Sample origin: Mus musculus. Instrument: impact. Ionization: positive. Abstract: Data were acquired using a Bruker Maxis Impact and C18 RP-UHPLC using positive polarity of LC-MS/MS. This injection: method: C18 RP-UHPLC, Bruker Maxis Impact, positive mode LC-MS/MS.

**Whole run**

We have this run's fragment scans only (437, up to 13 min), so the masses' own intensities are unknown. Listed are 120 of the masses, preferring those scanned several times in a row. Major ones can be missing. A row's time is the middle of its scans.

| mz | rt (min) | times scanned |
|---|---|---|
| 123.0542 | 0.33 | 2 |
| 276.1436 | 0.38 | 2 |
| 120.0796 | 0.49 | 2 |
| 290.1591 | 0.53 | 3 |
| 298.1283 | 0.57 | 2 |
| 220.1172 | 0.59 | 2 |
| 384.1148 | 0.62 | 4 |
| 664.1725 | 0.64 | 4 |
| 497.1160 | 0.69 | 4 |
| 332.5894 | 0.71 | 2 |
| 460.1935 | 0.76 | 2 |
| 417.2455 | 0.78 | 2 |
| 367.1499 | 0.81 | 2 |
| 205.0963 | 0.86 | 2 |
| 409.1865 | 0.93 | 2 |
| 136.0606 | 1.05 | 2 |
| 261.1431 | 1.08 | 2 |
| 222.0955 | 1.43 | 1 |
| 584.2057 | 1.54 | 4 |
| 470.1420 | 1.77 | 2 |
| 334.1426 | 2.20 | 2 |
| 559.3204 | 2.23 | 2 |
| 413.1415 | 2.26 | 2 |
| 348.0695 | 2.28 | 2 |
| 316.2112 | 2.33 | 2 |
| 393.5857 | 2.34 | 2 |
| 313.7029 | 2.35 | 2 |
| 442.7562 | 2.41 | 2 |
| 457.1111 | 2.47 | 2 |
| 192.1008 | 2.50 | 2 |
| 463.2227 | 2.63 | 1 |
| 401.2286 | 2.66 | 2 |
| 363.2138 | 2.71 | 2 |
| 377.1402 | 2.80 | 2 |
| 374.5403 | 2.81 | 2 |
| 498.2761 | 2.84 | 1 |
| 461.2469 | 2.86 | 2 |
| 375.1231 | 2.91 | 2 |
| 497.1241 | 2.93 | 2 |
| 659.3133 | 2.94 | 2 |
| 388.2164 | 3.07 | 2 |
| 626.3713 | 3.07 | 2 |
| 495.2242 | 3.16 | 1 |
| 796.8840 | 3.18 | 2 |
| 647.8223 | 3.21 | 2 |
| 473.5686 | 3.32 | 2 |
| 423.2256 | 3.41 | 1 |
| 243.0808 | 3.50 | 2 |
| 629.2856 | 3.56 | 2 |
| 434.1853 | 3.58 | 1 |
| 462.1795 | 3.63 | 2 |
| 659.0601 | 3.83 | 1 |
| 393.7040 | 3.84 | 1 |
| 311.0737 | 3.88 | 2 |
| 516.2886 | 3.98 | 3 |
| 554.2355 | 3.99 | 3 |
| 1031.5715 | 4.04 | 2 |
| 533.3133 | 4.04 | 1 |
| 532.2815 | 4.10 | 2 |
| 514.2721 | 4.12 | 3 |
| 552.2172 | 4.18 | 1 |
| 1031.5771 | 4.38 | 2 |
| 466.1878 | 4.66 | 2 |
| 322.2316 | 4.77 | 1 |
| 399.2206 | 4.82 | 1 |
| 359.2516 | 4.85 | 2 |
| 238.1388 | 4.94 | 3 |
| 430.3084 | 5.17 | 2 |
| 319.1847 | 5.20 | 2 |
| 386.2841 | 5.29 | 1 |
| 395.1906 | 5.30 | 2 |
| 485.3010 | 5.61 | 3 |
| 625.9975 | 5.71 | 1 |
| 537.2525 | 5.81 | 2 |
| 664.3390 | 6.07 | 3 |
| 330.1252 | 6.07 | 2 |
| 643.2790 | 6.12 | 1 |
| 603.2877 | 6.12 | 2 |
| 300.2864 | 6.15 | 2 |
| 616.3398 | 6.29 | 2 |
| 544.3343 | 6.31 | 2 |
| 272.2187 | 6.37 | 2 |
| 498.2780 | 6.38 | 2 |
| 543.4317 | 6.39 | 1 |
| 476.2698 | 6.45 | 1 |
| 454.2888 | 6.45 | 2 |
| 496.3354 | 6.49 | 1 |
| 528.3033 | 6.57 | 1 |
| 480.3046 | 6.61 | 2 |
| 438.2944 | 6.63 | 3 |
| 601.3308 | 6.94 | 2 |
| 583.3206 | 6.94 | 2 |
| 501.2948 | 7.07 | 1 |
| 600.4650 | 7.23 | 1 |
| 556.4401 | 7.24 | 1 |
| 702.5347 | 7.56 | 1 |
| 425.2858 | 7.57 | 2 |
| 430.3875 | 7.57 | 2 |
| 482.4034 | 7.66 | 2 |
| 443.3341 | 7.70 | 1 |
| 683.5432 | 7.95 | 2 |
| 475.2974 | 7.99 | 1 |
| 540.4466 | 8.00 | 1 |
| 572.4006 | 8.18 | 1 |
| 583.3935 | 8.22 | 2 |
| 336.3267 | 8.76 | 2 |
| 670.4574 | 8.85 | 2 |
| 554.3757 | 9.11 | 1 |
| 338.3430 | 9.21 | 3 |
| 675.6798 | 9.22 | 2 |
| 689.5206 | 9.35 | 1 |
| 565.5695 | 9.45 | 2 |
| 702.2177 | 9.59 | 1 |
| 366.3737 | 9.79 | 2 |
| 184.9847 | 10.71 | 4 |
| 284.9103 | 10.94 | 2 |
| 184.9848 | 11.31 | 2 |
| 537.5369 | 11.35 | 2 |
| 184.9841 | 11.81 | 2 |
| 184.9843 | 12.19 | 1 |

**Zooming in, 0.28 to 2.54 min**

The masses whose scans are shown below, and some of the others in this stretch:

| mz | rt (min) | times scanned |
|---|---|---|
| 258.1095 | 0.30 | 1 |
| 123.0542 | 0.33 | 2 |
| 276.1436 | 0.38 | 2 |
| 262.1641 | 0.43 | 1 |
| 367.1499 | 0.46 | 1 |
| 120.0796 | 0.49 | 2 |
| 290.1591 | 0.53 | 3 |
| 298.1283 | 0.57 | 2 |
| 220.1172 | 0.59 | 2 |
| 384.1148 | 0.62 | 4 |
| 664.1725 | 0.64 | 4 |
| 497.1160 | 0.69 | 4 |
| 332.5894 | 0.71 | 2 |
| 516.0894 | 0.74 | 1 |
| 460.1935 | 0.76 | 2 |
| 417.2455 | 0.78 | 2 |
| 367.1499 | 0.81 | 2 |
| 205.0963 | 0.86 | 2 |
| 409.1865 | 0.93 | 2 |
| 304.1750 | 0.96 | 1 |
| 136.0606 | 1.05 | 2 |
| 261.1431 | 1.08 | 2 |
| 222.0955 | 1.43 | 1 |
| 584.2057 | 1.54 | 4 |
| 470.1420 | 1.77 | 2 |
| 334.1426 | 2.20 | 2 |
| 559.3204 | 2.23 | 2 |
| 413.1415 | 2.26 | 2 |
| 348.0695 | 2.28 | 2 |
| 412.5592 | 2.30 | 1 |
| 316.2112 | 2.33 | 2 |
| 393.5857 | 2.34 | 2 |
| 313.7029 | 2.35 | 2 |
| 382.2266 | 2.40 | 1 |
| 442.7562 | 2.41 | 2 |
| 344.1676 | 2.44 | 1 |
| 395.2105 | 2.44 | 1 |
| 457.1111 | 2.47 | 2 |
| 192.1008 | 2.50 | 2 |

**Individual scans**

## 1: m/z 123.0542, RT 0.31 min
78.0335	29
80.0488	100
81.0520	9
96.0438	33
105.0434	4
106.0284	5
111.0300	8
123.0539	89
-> Ion formula C6H7N2O+; adduct and structure open. Estimated probability 1.00.
Fragment ions:
78.0335 C5H4N+ (loss of CH3NO)
80.0488 C5H6N+ (loss of HNCO)
96.0438 C5H6NO+ (loss of HCN)
105.0434 C6H5N2+ (loss of H2O)
106.0284 C6H4NO+ (loss of NH3)
123.0539 C6H7N2O+ precursor

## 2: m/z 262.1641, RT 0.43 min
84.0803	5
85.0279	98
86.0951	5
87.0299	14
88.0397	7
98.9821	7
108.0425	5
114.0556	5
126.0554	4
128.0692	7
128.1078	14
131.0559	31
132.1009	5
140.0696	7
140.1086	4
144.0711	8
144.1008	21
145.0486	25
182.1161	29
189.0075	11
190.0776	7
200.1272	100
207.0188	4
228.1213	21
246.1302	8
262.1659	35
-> CAR 5:0;O, C12H23NO5, [M+H]+; acylcarnitine by its class-specific fragments. The places of the oxygens and of any double bond are not determined.
Fragment ions:
84.0803 C5H10N+
85.0279 C4H5O2+
86.0951 C5H12N+
88.0397 C3H6NO2+
108.0425 C6H6NO+
114.0556 C5H8NO2+
126.0554 C6H8NO2+
128.0692 C6H10NO2+
128.1078 C7H14NO+
132.1009 C6H14NO2+
140.0696 C7H10NO2+
144.1008 C7H14NO2+
145.0486 C6H9O4+
182.1161 C10H16NO2+
200.1272 C10H18NO3+ (loss of C2H6O2)
228.1213 C11H18NO4+
246.1302 C11H20NO5+ (loss of CH4)
262.1659 C12H24NO5+ precursor

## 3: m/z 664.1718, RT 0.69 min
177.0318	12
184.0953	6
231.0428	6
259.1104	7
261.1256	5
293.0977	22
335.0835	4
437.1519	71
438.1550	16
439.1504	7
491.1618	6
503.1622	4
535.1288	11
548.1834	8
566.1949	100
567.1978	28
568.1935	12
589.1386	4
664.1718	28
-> Losses from the precursor: H3PO4 to 566.1949, C5H7NO3 to 535.1288. Ranked ion formulas (unconfirmed): C30H35NO14P+, score 0.18.

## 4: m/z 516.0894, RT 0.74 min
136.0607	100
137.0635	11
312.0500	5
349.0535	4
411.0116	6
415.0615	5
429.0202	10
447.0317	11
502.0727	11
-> Ion C14H24N5O12P2+, likely [M+H]+ of C14H23N5O12P2; structure open. Estimated probability 0.75.
Fragment ions:
447.0317 C10H17N4O12P2+ (loss of C4H7N)
502.0727 C13H22N5O12P2+ (loss of CH2)
Possible structures for C14H23N5O12P2 [M+H]+ (probability):
CC(O)C(O)COP(=O)(O)OP(=O)(O)OCC1OC(n2cnc3c(N)ncnc32)C(O)C1O: 50%
none of these: 50%

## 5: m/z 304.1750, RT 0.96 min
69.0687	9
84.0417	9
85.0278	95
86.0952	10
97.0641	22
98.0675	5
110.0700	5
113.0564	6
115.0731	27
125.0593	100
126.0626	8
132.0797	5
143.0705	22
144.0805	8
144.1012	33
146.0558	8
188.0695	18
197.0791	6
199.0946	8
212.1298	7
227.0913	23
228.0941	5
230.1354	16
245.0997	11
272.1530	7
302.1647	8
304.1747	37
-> Level 3: CAR 7:1;O2 | C14H25NO6 | [M+H]+. The places of the oxygens and of any double bond are not determined.
Fragment ions:
69.0687 C5H9+
85.0278 C4H5O2+
86.0952 C5H12N+
97.0641 C6H9O+
115.0731 C6H11O2+
125.0593 C7H9O2+
132.0797 C9H10N+
143.0705 C7H11O3+
144.0805 C10H10N+
144.1012 C7H14NO2+
188.0695 C11H10NO2+
199.0946 C10H15O4+
227.0913 C11H15O5+
230.1354 C11H20NO4+ (loss of C3H6O2)
245.0997 C11H17O6+ (loss of C3H9N)
304.1747 C14H26NO6+ precursor

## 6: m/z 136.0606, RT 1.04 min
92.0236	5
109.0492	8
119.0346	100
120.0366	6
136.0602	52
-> Ion formula C5H6N5+; adduct and structure open. Estimated probability 0.92.
Fragment ions:
92.0236 C4H2N3+ (loss of CH4N2)
109.0492 C4H5N4+ (loss of HCN)
119.0346 C5H3N4+ (loss of NH3)
136.0602 C5H6N5+ precursor

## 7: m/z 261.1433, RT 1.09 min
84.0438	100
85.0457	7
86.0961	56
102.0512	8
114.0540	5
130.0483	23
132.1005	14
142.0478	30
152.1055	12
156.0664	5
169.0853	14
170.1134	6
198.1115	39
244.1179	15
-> gamma-Glutamylleucine, C11H20N2O5, [M+H]+, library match (level 2). SMILES CC(C)CC(NC(=O)CCC(N)C(=O)O)C(=O)O Stereochemistry is not determined.
Fragment ions:
84.0438 C4H6NO+
86.0961 C5H12N+
114.0540 C5H8NO2+
130.0483 C5H8NO3+
132.1005 C6H14NO2+
142.0478 C6H8NO3+
152.1055 C9H14NO+
198.1115 C10H16NO3+ (loss of CH5NO2)

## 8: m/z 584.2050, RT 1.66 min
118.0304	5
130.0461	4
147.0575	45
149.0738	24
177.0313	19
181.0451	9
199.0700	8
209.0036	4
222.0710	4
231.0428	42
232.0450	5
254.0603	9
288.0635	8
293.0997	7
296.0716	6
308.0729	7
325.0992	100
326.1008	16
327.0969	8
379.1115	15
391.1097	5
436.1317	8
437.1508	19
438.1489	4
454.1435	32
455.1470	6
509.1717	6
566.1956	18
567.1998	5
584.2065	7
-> Best ion formula, uncertain: C21H38N5O10S2+. Estimated probability 0.52.
Fragment ions:
118.0304 C4H8NOS+
147.0575 C5H11N2OS+
149.0738 C5H13N2OS+
199.0700 C8H11N2O4+
509.1717 C19H33N4O8S2+ (loss of C2H5NO2)
566.1956 C21H36N5O9S2+ (loss of H2O)
584.2065 C21H38N5O10S2+ precursor

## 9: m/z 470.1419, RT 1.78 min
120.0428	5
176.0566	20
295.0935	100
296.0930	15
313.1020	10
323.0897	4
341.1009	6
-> Ion C20H20N7O7+, likely [M+H]+ of C20H19N7O7; structure open. Estimated probability 0.97.
Fragment ions:
120.0428 C7H6NO+
Possible structures for C20H19N7O7 [M+H]+ (probability):
N=c1nc(O)c2nc(CN(C=O)c3ccc(C(=O)NC(CCC(=O)O)C(=O)O)cc3)cnc2[nH]1: 45%
none of these: 55%

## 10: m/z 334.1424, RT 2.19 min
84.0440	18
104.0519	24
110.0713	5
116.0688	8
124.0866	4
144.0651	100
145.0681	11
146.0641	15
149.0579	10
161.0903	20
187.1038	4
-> Ion C13H24N3O5S+, likely [M+H]+ of C13H23N3O5S; structure open. Estimated probability 0.98.
Fragment ions:
84.0440 C4H6NO+
104.0519 C4H10NS+
110.0713 C5H8N3+
116.0688 C5H10NO2+
124.0866 C6H10N3+
144.0651 C6H10NO3+
146.0641 C6H12NOS+
149.0579 C9H9O2+
161.0903 C6H13N2O3+
Possible structures for C13H23N3O5S [M+H]+ (probability):
COC(=O)C(CCC(N)=O)NC(=O)C(CCSC)NC(C)=O (in silico): 19%
none of these: 81%

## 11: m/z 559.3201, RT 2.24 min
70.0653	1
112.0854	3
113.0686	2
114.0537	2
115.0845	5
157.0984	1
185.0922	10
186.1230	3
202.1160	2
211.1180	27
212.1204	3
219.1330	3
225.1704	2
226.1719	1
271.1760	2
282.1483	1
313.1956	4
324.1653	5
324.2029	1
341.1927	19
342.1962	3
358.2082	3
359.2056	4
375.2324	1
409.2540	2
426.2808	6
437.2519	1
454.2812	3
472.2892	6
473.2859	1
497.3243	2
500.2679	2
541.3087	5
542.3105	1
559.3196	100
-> Ion C23H43N8O8+, likely [M+H]+ of C23H42N8O8; structure open. Estimated probability 0.73.
Fragment ions:
70.0653 C4H8N+
112.0854 C5H10N3+
114.0537 C5H8NO2+
157.0984 C12H13+
185.0922 C8H13N2O3+
186.1230 C8H16N3O2+
202.1160 C8H16N3O3+
225.1704 C11H21N4O+
437.2519 C20H33N6O5+
454.2812 C18H40N5O8+
472.2892 C20H38N7O6+ (loss of C3H5NO2)
500.2679 C22H38N5O8+ (loss of CH5N3)
541.3087 C23H41N8O7+ (loss of H2O)
559.3196 C23H43N8O8+ precursor

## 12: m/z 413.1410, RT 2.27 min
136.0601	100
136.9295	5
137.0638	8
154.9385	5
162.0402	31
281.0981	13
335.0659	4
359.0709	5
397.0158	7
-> Level 3: C15H20N6O8 | [M+H]+ | N6-Threonylcarbamoyladenosine or isomer | CC(O)C(NC(=O)Nc1ncnc2c1ncn2C1OC(CO)C(O)C1O)C(=O)O.
Fragment ions:
281.0981 C10H13N6O4+

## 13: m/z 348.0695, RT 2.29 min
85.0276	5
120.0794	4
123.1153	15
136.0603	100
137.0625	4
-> [M+H]+ of C10H14N5O7P, probably adenosine 5'-monophosphate, Nc1ncnc2c1ncn2C1OC(COP(=O)(O)O)C(O)C1O. Estimated probability 0.77.
Fragment ions:
85.0276 C4H5O2+
120.0794 C8H10N+
Possible structures for C10H14N5O7P [M+H]+ (probability):
adenosine 5'-monophosphate, Nc1ncnc2c1ncn2C1OC(COP(=O)(O)O)C(O)C1O: 77%
2'-Adenylic acid, Nc1ncnc2c1ncn2C1OC(CO)C(O)C1OP(=O)(O)O: 5%
3'-AMP, Nc1ncnc2c1ncn2C1OC(CO)C(OP(=O)(O)O)C1O: 4%
7-(5-O-phosphono-ribofuranosyl)-7H-purin-2-amine, N=c1nc2ncn(C3OC(COP(=O)(O)O)C(O)C3O)c2c[nH]1: 3%
none of these: 11%

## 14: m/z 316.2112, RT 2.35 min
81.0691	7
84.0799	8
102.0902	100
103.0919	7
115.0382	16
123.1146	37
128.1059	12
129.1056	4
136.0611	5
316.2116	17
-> Ion C16H30NO5+, likely [M+H]+ of C16H29NO5; structure open. Estimated probability 0.89.
Fragment ions:
81.0691 C6H9+
84.0799 C5H10N+
102.0902 C5H12NO+
115.0382 C5H7O3+
123.1146 C9H15+
128.1059 C7H14NO+
136.0611 C4H10NO4+
316.2116 C16H30NO5+ precursor
Possible structures for C16H29NO5 [M+H]+ (probability):
COC(=O)CCC(=O)OCCN1C(C)(C)CC(O)CC1(C)C: 11%
CC1(C)CC(OC(=O)CCCC(=O)O)CC(C)(C)N1CCO (in silico): 3%
COC(=O)CCC(=O)OC1CC(C)(C)N(CCO)C(C)(C)C1 (in silico): 3%
none of these: 83%

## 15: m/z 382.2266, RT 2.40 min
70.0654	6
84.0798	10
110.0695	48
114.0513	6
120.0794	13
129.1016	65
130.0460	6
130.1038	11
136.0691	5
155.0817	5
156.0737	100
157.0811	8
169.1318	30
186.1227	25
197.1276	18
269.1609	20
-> Fragments with one fitting formula: 84.0798 C5H10N+, 70.0654 C4H8N+.

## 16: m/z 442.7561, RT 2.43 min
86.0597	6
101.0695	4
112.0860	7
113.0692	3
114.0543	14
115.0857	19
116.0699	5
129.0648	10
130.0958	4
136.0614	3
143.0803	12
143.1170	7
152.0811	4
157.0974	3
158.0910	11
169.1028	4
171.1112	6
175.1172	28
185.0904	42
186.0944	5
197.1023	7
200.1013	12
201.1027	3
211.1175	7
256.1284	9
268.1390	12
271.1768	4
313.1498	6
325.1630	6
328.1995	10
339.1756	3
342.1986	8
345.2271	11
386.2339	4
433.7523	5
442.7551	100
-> Fragments with one fitting formula: 116.0699 C5H10NO2+, 115.0857 C5H11N2O+, 101.0695 C4H9N2O+, 86.0597 C4H8NO+.

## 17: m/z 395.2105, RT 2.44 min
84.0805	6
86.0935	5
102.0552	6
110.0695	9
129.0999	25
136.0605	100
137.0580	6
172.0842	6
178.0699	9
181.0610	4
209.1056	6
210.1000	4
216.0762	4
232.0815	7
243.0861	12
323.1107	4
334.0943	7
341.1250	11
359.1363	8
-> Fragments with one fitting formula: 102.0552 C4H8NO2+, 84.0805 C5H10N+.

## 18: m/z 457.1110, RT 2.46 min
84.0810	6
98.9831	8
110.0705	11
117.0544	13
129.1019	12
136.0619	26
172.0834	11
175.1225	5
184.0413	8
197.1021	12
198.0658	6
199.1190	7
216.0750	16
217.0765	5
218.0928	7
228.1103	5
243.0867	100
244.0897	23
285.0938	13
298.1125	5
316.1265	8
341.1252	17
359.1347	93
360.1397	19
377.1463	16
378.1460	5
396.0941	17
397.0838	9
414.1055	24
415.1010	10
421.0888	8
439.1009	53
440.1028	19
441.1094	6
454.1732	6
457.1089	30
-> C17H21N4O9P, [M+H]+: flavin mononucleotide or an isomer (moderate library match). Cc1cc2nc3c(=O)[nH]c(=O)nc-3n(CC(O)C(O)C(O)COP(=O)(O)O)c2cc1C.
Fragment ions:
84.0810 C5H10N+
117.0544 C5H9O3+
172.0834 C3H15N3O3P+
316.1265 C16H18N3O4+
341.1252 C15H22N2O5P+
359.1347 C17H19N4O5+ (loss of H3PO4)
377.1463 C17H21N4O6+ (loss of HPO3)
396.0941 C16H19N3O7P+ (loss of CH3NO2)
414.1055 C16H21N3O8P+ (loss of HNCO)
421.0888 C17H18N4O7P+ (loss of 2 H2O)
439.1009 C17H20N4O8P+ (loss of H2O)
457.1089 C17H22N4O9P+ precursor

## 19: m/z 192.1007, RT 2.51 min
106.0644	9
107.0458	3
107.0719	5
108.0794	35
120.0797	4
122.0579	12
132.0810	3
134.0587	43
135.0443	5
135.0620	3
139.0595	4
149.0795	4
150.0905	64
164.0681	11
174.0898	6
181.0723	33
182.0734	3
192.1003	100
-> Ion formula C11H14NO2+; adduct and structure open. Estimated probability 1.00.
Fragment ions:
106.0644 C7H8N+ (loss of C4H6O2)
108.0794 C7H10N+ (loss of C4H4O2)
120.0797 C8H10N+ (loss of C3H4O2)
122.0579 C7H8NO+ (loss of C4H6O)
132.0810 C9H10N+ (loss of C2H4O2)
134.0587 C8H8NO+ (loss of C3H6O)
135.0443 C8H7O2+ (loss of C3H7N)
150.0905 C9H12NO+ (loss of C2H2O)
164.0681 C9H10NO2+ (loss of C2H4)
174.0898 C11H12NO+ (loss of H2O)
192.1003 C11H14NO2+ precursor

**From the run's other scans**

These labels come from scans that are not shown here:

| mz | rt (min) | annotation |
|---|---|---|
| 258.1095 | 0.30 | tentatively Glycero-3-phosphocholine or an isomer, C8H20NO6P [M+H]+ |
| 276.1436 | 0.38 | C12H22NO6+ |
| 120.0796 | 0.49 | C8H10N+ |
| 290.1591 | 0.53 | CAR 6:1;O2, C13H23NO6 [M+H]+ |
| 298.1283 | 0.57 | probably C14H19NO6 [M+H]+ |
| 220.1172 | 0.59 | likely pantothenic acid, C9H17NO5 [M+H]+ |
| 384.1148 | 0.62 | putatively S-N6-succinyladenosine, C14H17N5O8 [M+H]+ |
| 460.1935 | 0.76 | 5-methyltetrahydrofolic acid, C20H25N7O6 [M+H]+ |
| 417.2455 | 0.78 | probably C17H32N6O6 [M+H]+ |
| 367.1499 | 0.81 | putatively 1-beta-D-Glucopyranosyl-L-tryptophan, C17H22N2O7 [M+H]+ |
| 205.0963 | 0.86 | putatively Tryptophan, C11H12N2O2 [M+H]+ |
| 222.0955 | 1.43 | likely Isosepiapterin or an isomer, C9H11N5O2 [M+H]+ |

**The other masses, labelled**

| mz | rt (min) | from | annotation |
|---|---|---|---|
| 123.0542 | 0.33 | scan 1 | C6H7N2O+ |
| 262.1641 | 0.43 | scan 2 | CAR 5:0;O, C12H23NO5 [M+H]+ |
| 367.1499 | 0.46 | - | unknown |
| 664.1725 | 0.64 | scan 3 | unknown |
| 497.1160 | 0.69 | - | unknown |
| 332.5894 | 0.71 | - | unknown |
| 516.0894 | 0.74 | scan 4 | probably C14H23N5O12P2 [M+H]+ |
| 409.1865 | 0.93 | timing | probably [2M+H]+ of the molecule that gives 205.0963 (putatively Tryptophan) |
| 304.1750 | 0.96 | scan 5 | CAR 7:1;O2, C14H25NO6 [M+H]+ |
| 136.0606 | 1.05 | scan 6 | C5H6N5+ |
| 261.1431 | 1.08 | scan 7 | putatively gamma-Glutamylleucine or an isomer, C11H20N2O5 [M+H]+ |
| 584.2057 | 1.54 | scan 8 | tentatively C21H38N5O10S2+ |
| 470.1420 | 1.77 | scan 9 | probably C20H19N7O7 [M+H]+ |
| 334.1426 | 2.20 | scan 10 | probably C13H23N3O5S [M+H]+ |
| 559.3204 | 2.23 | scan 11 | probably C23H42N8O8 [M+H]+ |
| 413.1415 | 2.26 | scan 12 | tentatively N6-Threonylcarbamoyladenosine or an isomer, C15H20N6O8 [M+H]+ |
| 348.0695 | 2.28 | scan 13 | likely adenosine 5'-monophosphate, C10H14N5O7P [M+H]+ |
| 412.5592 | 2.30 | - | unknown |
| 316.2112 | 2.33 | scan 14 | probably C16H29NO5 [M+H]+ |
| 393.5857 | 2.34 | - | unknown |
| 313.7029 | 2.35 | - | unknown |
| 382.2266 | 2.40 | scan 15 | unknown |
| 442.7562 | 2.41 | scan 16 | unknown |
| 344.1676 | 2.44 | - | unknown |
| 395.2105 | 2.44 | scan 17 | unknown |
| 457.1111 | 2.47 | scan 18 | tentatively flavin mononucleotide or an isomer, C17H21N4O9P [M+H]+ |
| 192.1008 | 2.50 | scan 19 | C11H14NO2+ |

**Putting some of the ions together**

- At 0.86 min, 2 masses probably come from one molecule, putatively Tryptophan (C11H12N2O2): 205.0963 [M+H]+ and 409.1865 [2M+H]+.